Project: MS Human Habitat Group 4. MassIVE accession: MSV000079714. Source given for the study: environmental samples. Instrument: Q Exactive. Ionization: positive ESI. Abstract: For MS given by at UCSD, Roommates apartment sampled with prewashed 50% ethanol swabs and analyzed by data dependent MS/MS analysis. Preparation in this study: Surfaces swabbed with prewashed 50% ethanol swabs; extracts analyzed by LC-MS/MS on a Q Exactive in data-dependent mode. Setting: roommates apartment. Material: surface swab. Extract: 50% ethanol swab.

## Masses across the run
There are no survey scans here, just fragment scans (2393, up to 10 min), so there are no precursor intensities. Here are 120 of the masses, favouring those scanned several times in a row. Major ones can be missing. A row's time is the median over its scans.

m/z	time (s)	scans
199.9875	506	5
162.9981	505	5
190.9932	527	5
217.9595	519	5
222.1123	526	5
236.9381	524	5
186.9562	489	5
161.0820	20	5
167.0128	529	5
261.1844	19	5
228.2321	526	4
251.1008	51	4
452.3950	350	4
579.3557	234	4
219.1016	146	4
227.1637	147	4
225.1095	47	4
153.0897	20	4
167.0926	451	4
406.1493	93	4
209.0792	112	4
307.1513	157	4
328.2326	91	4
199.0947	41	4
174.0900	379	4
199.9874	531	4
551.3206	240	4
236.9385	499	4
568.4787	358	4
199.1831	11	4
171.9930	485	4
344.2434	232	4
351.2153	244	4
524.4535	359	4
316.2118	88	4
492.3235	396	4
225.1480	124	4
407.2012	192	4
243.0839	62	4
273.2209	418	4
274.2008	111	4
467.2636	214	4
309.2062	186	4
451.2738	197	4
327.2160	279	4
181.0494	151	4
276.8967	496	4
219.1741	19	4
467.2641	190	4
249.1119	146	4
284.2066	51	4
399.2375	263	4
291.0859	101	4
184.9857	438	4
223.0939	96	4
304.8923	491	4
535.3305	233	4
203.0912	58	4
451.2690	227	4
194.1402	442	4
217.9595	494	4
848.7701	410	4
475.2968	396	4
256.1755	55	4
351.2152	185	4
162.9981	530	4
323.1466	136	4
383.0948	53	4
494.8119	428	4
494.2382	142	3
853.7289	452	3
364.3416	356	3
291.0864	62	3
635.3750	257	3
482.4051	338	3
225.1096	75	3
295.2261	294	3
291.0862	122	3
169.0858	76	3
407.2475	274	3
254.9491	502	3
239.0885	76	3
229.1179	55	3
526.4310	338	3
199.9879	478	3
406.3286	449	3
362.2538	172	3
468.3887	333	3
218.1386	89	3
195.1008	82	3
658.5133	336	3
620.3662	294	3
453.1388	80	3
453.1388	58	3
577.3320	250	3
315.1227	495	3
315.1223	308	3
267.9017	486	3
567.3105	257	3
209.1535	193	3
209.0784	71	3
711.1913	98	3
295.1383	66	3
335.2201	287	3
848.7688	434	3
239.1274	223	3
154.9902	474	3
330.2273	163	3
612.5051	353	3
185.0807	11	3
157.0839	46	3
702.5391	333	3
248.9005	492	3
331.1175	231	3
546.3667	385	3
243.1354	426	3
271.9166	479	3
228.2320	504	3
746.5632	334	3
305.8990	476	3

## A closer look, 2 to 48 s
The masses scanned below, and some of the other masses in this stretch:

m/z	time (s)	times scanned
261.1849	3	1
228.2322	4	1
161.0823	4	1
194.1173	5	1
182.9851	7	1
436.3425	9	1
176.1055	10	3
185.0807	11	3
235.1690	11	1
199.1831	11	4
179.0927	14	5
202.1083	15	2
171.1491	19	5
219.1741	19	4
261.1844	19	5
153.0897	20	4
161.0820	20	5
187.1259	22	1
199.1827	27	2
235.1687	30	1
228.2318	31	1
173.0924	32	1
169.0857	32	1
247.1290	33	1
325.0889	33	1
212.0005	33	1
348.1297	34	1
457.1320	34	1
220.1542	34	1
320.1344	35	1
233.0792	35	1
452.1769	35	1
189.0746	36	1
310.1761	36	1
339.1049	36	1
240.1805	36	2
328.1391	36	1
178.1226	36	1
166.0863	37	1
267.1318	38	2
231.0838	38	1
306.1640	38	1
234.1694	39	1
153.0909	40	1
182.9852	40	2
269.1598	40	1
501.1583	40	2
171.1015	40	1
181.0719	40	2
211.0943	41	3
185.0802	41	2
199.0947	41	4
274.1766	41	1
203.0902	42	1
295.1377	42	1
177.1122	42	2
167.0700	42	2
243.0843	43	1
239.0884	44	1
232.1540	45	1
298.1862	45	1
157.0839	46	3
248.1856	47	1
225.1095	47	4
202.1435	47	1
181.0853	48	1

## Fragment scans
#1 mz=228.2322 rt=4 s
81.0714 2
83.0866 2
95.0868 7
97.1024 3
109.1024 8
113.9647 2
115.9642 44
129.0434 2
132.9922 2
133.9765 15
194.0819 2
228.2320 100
The ion is C14H30NO+. This scan alone may not settle the call.

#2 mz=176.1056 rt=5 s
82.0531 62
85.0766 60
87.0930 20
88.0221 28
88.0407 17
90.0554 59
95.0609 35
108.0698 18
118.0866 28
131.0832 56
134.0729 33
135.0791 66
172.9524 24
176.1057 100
No confident match or formula.

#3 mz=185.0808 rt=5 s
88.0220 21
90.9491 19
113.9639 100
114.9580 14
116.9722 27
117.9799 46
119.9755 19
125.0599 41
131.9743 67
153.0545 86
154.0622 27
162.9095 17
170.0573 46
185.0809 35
Ion C9H13O4+, likely [M+H]+ of C9H12O4; structure open. Some main peaks are unassigned, so the spectrum may be mixed.

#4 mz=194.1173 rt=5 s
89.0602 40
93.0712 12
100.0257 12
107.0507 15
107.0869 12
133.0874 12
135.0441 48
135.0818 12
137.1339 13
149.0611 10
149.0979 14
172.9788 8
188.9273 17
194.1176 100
Ion C11H16NO2+, likely [M+H]+ of C11H15NO2; structure open.

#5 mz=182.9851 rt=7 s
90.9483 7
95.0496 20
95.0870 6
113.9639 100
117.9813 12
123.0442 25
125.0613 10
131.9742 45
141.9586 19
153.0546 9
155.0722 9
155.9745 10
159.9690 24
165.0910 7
Reads as iron adduct ion (FeC5H7N2O2+). Confidence 0.78.

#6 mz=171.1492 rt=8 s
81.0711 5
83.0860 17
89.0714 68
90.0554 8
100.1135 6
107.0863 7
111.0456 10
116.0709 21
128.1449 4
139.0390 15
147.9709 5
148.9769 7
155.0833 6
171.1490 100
Ion C9H19N2O+, likely [M+H]+ of C9H18N2O; structure open. Confidence 0.87.
Assigned peaks: 83.0860 = C6H11+ loss of C3H8N2O; 89.0714 = C3H9N2O+ loss of C6H10; 107.0863 = C8H11+; 171.1490 = C9H19N2O+ (precursor)
Candidates for C9H18N2O [M+H]+, with the chance of each: 3-Cyclohexyl-1,1-dimethylurea, CN(C)C(=O)NC1CCCCC1: 24%; 1-Cyclohexyl-3-ethylurea, CCNC(=O)NC1CCCCC1: 5%; none of these: 71%

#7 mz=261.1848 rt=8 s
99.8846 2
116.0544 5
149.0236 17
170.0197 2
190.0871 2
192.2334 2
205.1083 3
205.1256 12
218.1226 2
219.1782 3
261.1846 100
Tentative composition C17H25O2+. This spectrum alone may not be enough to confirm it.

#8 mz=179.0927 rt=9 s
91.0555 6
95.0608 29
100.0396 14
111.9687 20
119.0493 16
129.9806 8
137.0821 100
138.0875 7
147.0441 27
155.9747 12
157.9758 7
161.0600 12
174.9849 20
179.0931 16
Tentative composition C8H11N4O+. Confidence 0.80.
Assigned peaks: 95.0608 = C5H7N2+ loss of C3H4N2O; 137.0821 = C6H9N4+ loss of C2H2O; 179.0931 = C8H11N4O+ (precursor)

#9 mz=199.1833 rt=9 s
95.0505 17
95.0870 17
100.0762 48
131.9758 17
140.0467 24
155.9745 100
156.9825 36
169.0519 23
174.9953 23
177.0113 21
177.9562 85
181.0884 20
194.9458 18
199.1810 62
Not annotated.

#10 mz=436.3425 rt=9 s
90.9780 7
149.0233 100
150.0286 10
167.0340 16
Ion C26H46NO4+, likely [M+NH4]+ of C26H42O4; structure open. Confidence 0.84. Likely class: Benzene and substituted derivatives.
Assigned peaks: 149.0233 = C8H5O3+; 167.0340 = C8H7O4+
Candidates for C26H42O4 [M+NH4]+, with the chance of each: Dinonyl phthalate, CCCCCCCCCOC(=O)c1ccccc1C(=O)OCCCCCCCCC: 10%; dinonan-2-yl benzene-1,3-dicarboxylate, CCCCCCCC(C)OC(=O)c1cccc(C(=O)OC(C)CCCCCCC)c1: 3%; Di(2,6-dimethyl-4-heptyl) phthalate, CC(C)CC(CC(C)C)OC(=O)c1ccccc1C(=O)OC(CC(C)C)CC(C)C: 3%; none of these: 84%

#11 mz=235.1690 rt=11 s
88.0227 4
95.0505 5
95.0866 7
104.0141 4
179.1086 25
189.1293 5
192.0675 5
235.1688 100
Tentative composition C15H23O2+.

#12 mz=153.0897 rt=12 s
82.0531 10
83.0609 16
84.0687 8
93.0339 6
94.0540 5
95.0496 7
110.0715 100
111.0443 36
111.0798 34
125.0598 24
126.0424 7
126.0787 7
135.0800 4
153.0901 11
Tentative composition C9H13O2+.

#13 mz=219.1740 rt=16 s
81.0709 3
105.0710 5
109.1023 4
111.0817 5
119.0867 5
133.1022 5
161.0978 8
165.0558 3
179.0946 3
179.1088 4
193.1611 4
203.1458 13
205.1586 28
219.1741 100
Tentative composition C15H23O+.

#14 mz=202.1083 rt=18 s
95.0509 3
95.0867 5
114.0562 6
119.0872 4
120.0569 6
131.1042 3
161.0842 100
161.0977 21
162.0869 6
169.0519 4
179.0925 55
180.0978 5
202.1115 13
The ion is C10H12N5+. This scan alone may not settle the call. Some main peaks are unassigned, so the spectrum may be mixed.

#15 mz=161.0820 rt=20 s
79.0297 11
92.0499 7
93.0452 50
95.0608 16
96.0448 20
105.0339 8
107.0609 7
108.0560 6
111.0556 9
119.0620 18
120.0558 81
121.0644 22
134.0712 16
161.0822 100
The ion is C8H9N4+. Confidence 1.00.
Assigned peaks: 79.0297 = C4H3N2+ loss of C4H6N2; 92.0499 = C6H6N+ loss of C2H3N3; 93.0452 = C5H5N2+ loss of C3H4N2; 95.0608 = C5H7N2+ loss of C3H2N2; 107.0609 = C6H7N2+ loss of C2H2N2; 108.0560 = C5H6N3+ loss of C3H3N; 120.0558 = C6H6N3+ loss of C2H3N; 121.0644 = C6H7N3+•; 134.0712 = C7H8N3+ loss of HCN; 161.0822 = C8H9N4+ (precursor)

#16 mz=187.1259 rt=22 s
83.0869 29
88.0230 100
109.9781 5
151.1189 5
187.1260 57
The ion is C9H19N2S+. This scan alone may not settle the call.

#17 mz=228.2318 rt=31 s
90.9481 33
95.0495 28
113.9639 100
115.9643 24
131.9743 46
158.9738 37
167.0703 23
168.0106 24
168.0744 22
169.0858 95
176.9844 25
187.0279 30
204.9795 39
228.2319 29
Reads as inorganic or metal-containing ion. This scan alone may not settle the call. Confidence 0.78.

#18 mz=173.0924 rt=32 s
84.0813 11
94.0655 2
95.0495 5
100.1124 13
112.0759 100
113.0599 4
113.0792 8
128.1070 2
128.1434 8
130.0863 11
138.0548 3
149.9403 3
Ion C7H13N2O3+, likely [M+H]+ of C7H12N2O3; structure open. Confidence 0.87.
Assigned peaks: 84.0813 = C5H10N+ loss of C2H3NO3; 95.0495 = C6H7O+ loss of CH6N2O2; 112.0759 = C6H10NO+ loss of CH3NO2; 113.0599 = C6H9O2+ loss of CH4N2O; 130.0863 = C6H12NO2+ loss of HNCO

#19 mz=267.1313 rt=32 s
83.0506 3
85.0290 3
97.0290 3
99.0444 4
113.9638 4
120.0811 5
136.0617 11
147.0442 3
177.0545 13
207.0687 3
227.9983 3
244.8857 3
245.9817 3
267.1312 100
Small ions: 99.0444 C5H7O2+, 97.0290 C5H5O2+, 85.0290 C4H5O2+.

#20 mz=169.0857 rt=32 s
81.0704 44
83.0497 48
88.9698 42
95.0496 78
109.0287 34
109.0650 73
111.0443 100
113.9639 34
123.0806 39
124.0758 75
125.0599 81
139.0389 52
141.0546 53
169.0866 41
The ion is best explained as C9H13O3+.
Assigned peaks: 81.0704 = C6H9+ loss of C3H4O3; 83.0497 = C5H7O+ loss of C4H6O2; 95.0496 = C6H7O+ loss of C3H6O2; 109.0287 = C6H5O2+ loss of C3H8O; 109.0650 = C7H9O+ loss of C2H4O2; 111.0443 = C6H7O2+ loss of C3H6O; 125.0599 = C7H9O2+ loss of C2H4O; 139.0389 = C7H7O3+ loss of C2H6; 141.0546 = C7H9O3+ loss of C2H4; 169.0866 = C9H13O3+ (precursor)

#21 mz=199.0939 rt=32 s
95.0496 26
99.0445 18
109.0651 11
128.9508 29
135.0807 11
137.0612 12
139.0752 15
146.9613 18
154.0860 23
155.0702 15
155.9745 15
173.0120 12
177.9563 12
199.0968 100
The ion is C10H15O4+.

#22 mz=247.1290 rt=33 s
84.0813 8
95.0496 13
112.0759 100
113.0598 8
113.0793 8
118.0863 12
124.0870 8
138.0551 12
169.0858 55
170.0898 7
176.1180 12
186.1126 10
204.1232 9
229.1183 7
Ion C10H19N2O5+, likely [M+H]+ of C10H18N2O5; structure open. This scan alone may not settle the call. Confidence 0.76.
Assigned peaks: 84.0813 = C5H10N+ loss of C5H9NO5; 95.0496 = C6H7O+ loss of C4H12N2O4; 112.0759 = C6H10NO+ loss of C4H9NO4; 113.0598 = C6H9O2+ loss of C4H10N2O3; 118.0863 = C5H12NO2+ loss of C5H7NO3; 138.0551 = C7H8NO2+; 169.0858 = C9H13O3+ loss of CH6N2O2; 186.1126 = C9H16NO3+ loss of CH3NO2; 204.1232 = C9H18NO4+ loss of HNCO; 229.1183 = C10H17N2O4+ loss of H2O
Candidates for C10H18N2O5 [M+H]+, with the chance of each: aspartylleucine, CC(C)CC(NC(=O)C(N)CC(=O)O)C(=O)O: 22%; Asp-Ile, CCC(C)C(NC(=O)C(N)CC(=O)O)C(=O)O: 17%; none of these: 61%

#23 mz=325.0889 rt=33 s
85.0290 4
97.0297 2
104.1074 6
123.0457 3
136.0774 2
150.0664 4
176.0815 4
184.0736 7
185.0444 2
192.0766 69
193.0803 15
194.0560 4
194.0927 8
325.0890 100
Tentative composition C13H18NaO8+. Confidence 0.85.
Assigned peaks: 85.0290 = C4H5O2+; 325.0890 = C13H18NaO8+ (precursor)

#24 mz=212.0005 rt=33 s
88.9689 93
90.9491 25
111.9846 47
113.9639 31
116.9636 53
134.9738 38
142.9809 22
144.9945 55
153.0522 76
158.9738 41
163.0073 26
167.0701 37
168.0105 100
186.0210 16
Reads as iron adduct ion (FeC7H10NO3+). Confidence 0.93.

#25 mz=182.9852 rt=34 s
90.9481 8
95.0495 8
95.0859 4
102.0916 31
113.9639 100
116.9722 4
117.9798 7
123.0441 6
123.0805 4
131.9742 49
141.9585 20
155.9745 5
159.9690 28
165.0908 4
Reads as iron adduct ion (FeC5H7N2O2+). Confidence 0.70.

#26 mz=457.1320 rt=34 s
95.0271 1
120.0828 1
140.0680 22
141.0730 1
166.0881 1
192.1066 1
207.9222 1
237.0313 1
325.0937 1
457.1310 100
Tentative composition C18H26NaO12+. Another ion of the same compound would help confirm this.

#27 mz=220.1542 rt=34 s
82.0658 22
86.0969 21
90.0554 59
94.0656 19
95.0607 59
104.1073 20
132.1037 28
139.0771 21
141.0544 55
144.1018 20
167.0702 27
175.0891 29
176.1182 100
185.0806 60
The ion is C10H22NO4+. Another ion of the same compound would help confirm this. Some main peaks are unassigned, so the spectrum may be mixed.

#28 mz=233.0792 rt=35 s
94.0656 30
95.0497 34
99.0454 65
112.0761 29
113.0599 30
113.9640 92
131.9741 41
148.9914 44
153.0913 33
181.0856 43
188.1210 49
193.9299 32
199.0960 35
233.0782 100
Small ions: 113.0599 C6H9O2+, 112.0761 C6H10NO+, 95.0497 C6H7O+, 94.0656 C6H8N+.

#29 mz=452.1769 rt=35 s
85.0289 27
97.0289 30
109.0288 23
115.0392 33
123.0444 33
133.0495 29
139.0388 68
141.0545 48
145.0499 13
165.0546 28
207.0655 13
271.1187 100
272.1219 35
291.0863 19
[M+NH4]+ of C18H26O12; a weak lead is COc1cc(OC2OC(COC3OCC(O)(CO)C3O)C(O)C(O)C2O)ccc1O or something close to it. Confidence 0.51.
Assigned peaks: 85.0289 = C4H5O2+; 97.0289 = C5H5O2+; 109.0288 = C6H5O2+; 115.0392 = C5H7O3+; 123.0444 = C7H7O2+; 133.0495 = C5H9O4+; 139.0388 = C7H7O3+; 141.0545 = C7H9O3+; 145.0499 = C6H9O4+; 165.0546 = C9H9O3+; 207.0655 = C11H11O4+; 271.1187 = C13H19O6+ loss of C5H11NO6; 291.0863 = C15H15O6+

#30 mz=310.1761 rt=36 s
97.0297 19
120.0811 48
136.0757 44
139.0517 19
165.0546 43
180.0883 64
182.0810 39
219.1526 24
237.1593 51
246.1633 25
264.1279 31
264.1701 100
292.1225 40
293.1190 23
Neutral losses: CH2O2 to 264.1701. Small ions: 120.0811 C8H10N+. Commonly read as 120.0811 (phenylalanine immonium), though other structures fit.

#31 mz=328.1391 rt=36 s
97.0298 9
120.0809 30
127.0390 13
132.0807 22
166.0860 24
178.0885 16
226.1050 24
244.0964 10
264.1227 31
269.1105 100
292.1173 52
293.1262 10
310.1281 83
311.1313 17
Ion C15H22NO7+, likely [M+H]+ of C15H21NO7; structure open. Confidence 0.94.
Assigned peaks: 120.0809 = C8H10N+; 127.0390 = C6H7O3+; 132.0807 = C9H10N+ loss of C6H12O7; 166.0860 = C9H12NO2+ loss of C6H10O5; 244.0964 = C14H14NO3+; 264.1227 = C14H18NO4+ loss of CH2O2 + H2O; 292.1173 = C15H18NO5+ loss of 2 H2O; 293.1262 = C15H19NO5+•; 310.1281 = C15H20NO6+ loss of H2O
Candidates for C15H21NO7 [M+H]+, with the chance of each: O=CC(NC(Cc1ccccc1)C(=O)O)C(O)C(O)C(O)CO: 14%; NC(Cc1ccccc1)C(=O)OC(C=O)C(O)C(O)C(O)CO: 4%; none of these: 82%

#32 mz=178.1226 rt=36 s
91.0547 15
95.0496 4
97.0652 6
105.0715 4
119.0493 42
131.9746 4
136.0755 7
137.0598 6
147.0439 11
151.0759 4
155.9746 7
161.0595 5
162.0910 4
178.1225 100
Ion C11H16NO+, likely [M+H]+ of C11H15NO; structure open. Confidence 0.94.
Assigned peaks: 91.0547 = C7H7+ loss of C4H9NO; 95.0496 = C6H7O+ loss of C5H9N; 97.0652 = C6H9O+ loss of C5H7N; 119.0493 = C8H7O+ loss of C3H9N; 136.0755 = C8H10NO+ loss of C3H6; 162.0910 = C10H12NO+ loss of CH4; 178.1225 = C11H16NO+ (precursor)

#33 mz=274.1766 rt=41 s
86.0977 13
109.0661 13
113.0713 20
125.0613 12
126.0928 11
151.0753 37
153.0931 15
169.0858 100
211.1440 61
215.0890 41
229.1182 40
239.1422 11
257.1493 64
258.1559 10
Neutral losses: C2H7N to 229.1182. Tentative formulas, best first: C12H24N3O4+, score 0.87. The first would be C12H23N3O4 as [M+H]+. If C12H24N3O4+: assigned ions: 257.1493 C12H21N2O4+, 229.1182 C10H17N2O4+, 211.1440 C11H19N2O2+, 169.0858 C9H13O3+, 151.0753 C9H11O2+, 113.0713 C5H9N2O+.

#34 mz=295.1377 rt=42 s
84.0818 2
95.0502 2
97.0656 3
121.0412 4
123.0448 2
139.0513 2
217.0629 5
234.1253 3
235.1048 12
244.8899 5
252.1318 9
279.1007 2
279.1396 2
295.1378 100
Neutral losses: HNCO to 252.1318. Small ions: 123.0448 C7H7O2+, 97.0656 C6H9O+.

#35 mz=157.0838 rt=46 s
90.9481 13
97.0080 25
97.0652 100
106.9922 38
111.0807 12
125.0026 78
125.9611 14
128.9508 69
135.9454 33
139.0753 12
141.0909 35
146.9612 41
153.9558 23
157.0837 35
Tentative composition C6H14NaO3+. This spectrum alone may not be enough to confirm it. Some main peaks are unassigned, so the spectrum may be mixed.

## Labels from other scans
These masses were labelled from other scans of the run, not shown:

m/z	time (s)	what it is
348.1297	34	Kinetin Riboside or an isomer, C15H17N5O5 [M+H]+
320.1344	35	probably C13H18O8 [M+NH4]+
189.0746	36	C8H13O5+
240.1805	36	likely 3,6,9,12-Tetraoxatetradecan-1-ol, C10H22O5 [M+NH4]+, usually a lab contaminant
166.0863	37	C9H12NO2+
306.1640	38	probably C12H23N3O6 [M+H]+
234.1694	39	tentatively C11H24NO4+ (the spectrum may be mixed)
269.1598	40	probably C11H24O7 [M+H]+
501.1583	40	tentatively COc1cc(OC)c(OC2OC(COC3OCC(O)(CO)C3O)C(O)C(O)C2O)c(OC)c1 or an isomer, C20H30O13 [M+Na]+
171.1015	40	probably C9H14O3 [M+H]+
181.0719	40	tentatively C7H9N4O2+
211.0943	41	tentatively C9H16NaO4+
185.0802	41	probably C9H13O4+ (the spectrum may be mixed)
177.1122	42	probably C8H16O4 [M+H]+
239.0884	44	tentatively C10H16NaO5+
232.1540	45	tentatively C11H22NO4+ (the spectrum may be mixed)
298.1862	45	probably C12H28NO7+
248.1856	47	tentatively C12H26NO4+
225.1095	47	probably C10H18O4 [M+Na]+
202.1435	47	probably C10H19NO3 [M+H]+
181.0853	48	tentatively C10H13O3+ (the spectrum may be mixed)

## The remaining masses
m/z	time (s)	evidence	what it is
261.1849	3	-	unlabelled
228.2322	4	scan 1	probably C14H30NO+
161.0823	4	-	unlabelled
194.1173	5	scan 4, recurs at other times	probably C11H15NO2 [M+H]+ (perhaps background, or a peak's tail)
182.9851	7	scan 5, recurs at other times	probably an iron adduct ion (perhaps background, or a peak's tail)
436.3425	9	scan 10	probably C26H42O4 [M+NH4]+
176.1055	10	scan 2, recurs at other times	unlabelled (perhaps background, or a peak's tail)
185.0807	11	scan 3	probably C9H12O4 [M+H]+ (the spectrum may be mixed)
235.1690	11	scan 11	tentatively C15H23O2+
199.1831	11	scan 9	unlabelled
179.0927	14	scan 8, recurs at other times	tentatively C8H11N4O+ (perhaps background, or a peak's tail)
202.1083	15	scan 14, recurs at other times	probably C10H12N5+ (the spectrum may be mixed) (perhaps background, or a peak's tail)
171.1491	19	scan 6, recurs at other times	probably C9H18N2O [M+H]+ (perhaps background, or a peak's tail)
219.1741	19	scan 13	tentatively C15H23O+
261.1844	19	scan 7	tentatively C17H25O2+
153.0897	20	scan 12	tentatively C9H13O2+
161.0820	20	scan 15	C8H9N4+
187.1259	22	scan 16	probably C9H19N2S+
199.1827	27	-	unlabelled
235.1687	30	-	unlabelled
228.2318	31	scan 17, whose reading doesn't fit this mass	unlabelled
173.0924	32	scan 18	probably C7H12N2O3 [M+H]+
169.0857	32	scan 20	C9H13O3+
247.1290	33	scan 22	probably C10H18N2O5 [M+H]+
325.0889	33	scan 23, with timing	probably [M+Na]+ of the molecule that gives 320.1344 (C13H18O8)
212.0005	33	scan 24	probably an iron adduct ion
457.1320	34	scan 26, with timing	probably [M+Na]+ of the molecule that gives 452.1769 (C18H26O12)
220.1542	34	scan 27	probably C10H22NO4+ (the spectrum may be mixed)
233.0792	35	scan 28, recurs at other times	unlabelled (perhaps background, or a peak's tail)
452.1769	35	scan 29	tentatively COc1cc(OC2OC(COC3OCC(O)(CO)C3O)C(O)C(O)C2O)ccc1O or an isomer, C18H26O12 [M+NH4]+
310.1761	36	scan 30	unlabelled
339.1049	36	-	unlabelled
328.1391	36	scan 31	probably C15H21NO7 [M+H]+
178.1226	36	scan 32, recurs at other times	probably C11H15NO [M+H]+ (perhaps background, or a peak's tail)
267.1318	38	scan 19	unlabelled
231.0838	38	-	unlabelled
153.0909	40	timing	probably [M+H-H2O]+ of the molecule that gives 171.1015 (C9H14O3)
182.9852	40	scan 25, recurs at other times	probably an iron adduct ion (perhaps background, or a peak's tail)
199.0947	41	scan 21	probably C10H15O4+
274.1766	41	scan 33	unlabelled
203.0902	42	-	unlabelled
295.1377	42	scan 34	unlabelled
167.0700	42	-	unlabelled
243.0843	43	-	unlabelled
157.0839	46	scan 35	tentatively C6H14NaO3+ (the spectrum may be mixed)

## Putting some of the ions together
- At 35 s, 2 masses probably come from one molecule, C13H18O8: 320.1344 [M+NH4]+ and 325.0889 [M+Na]+.
- At 35 s, 2 masses probably come from one molecule, tentatively COc1cc(OC2OC(COC3OCC(O)(CO)C3O)C(O)C(O)C2O)ccc1O or an isomer (C18H26O12): 452.1769 [M+NH4]+ and 457.1320 [M+Na]+.
- At 40 s, 2 masses probably come from one molecule, C9H14O3: 171.1015 [M+H]+ and 153.0909 [M+H-H2O]+.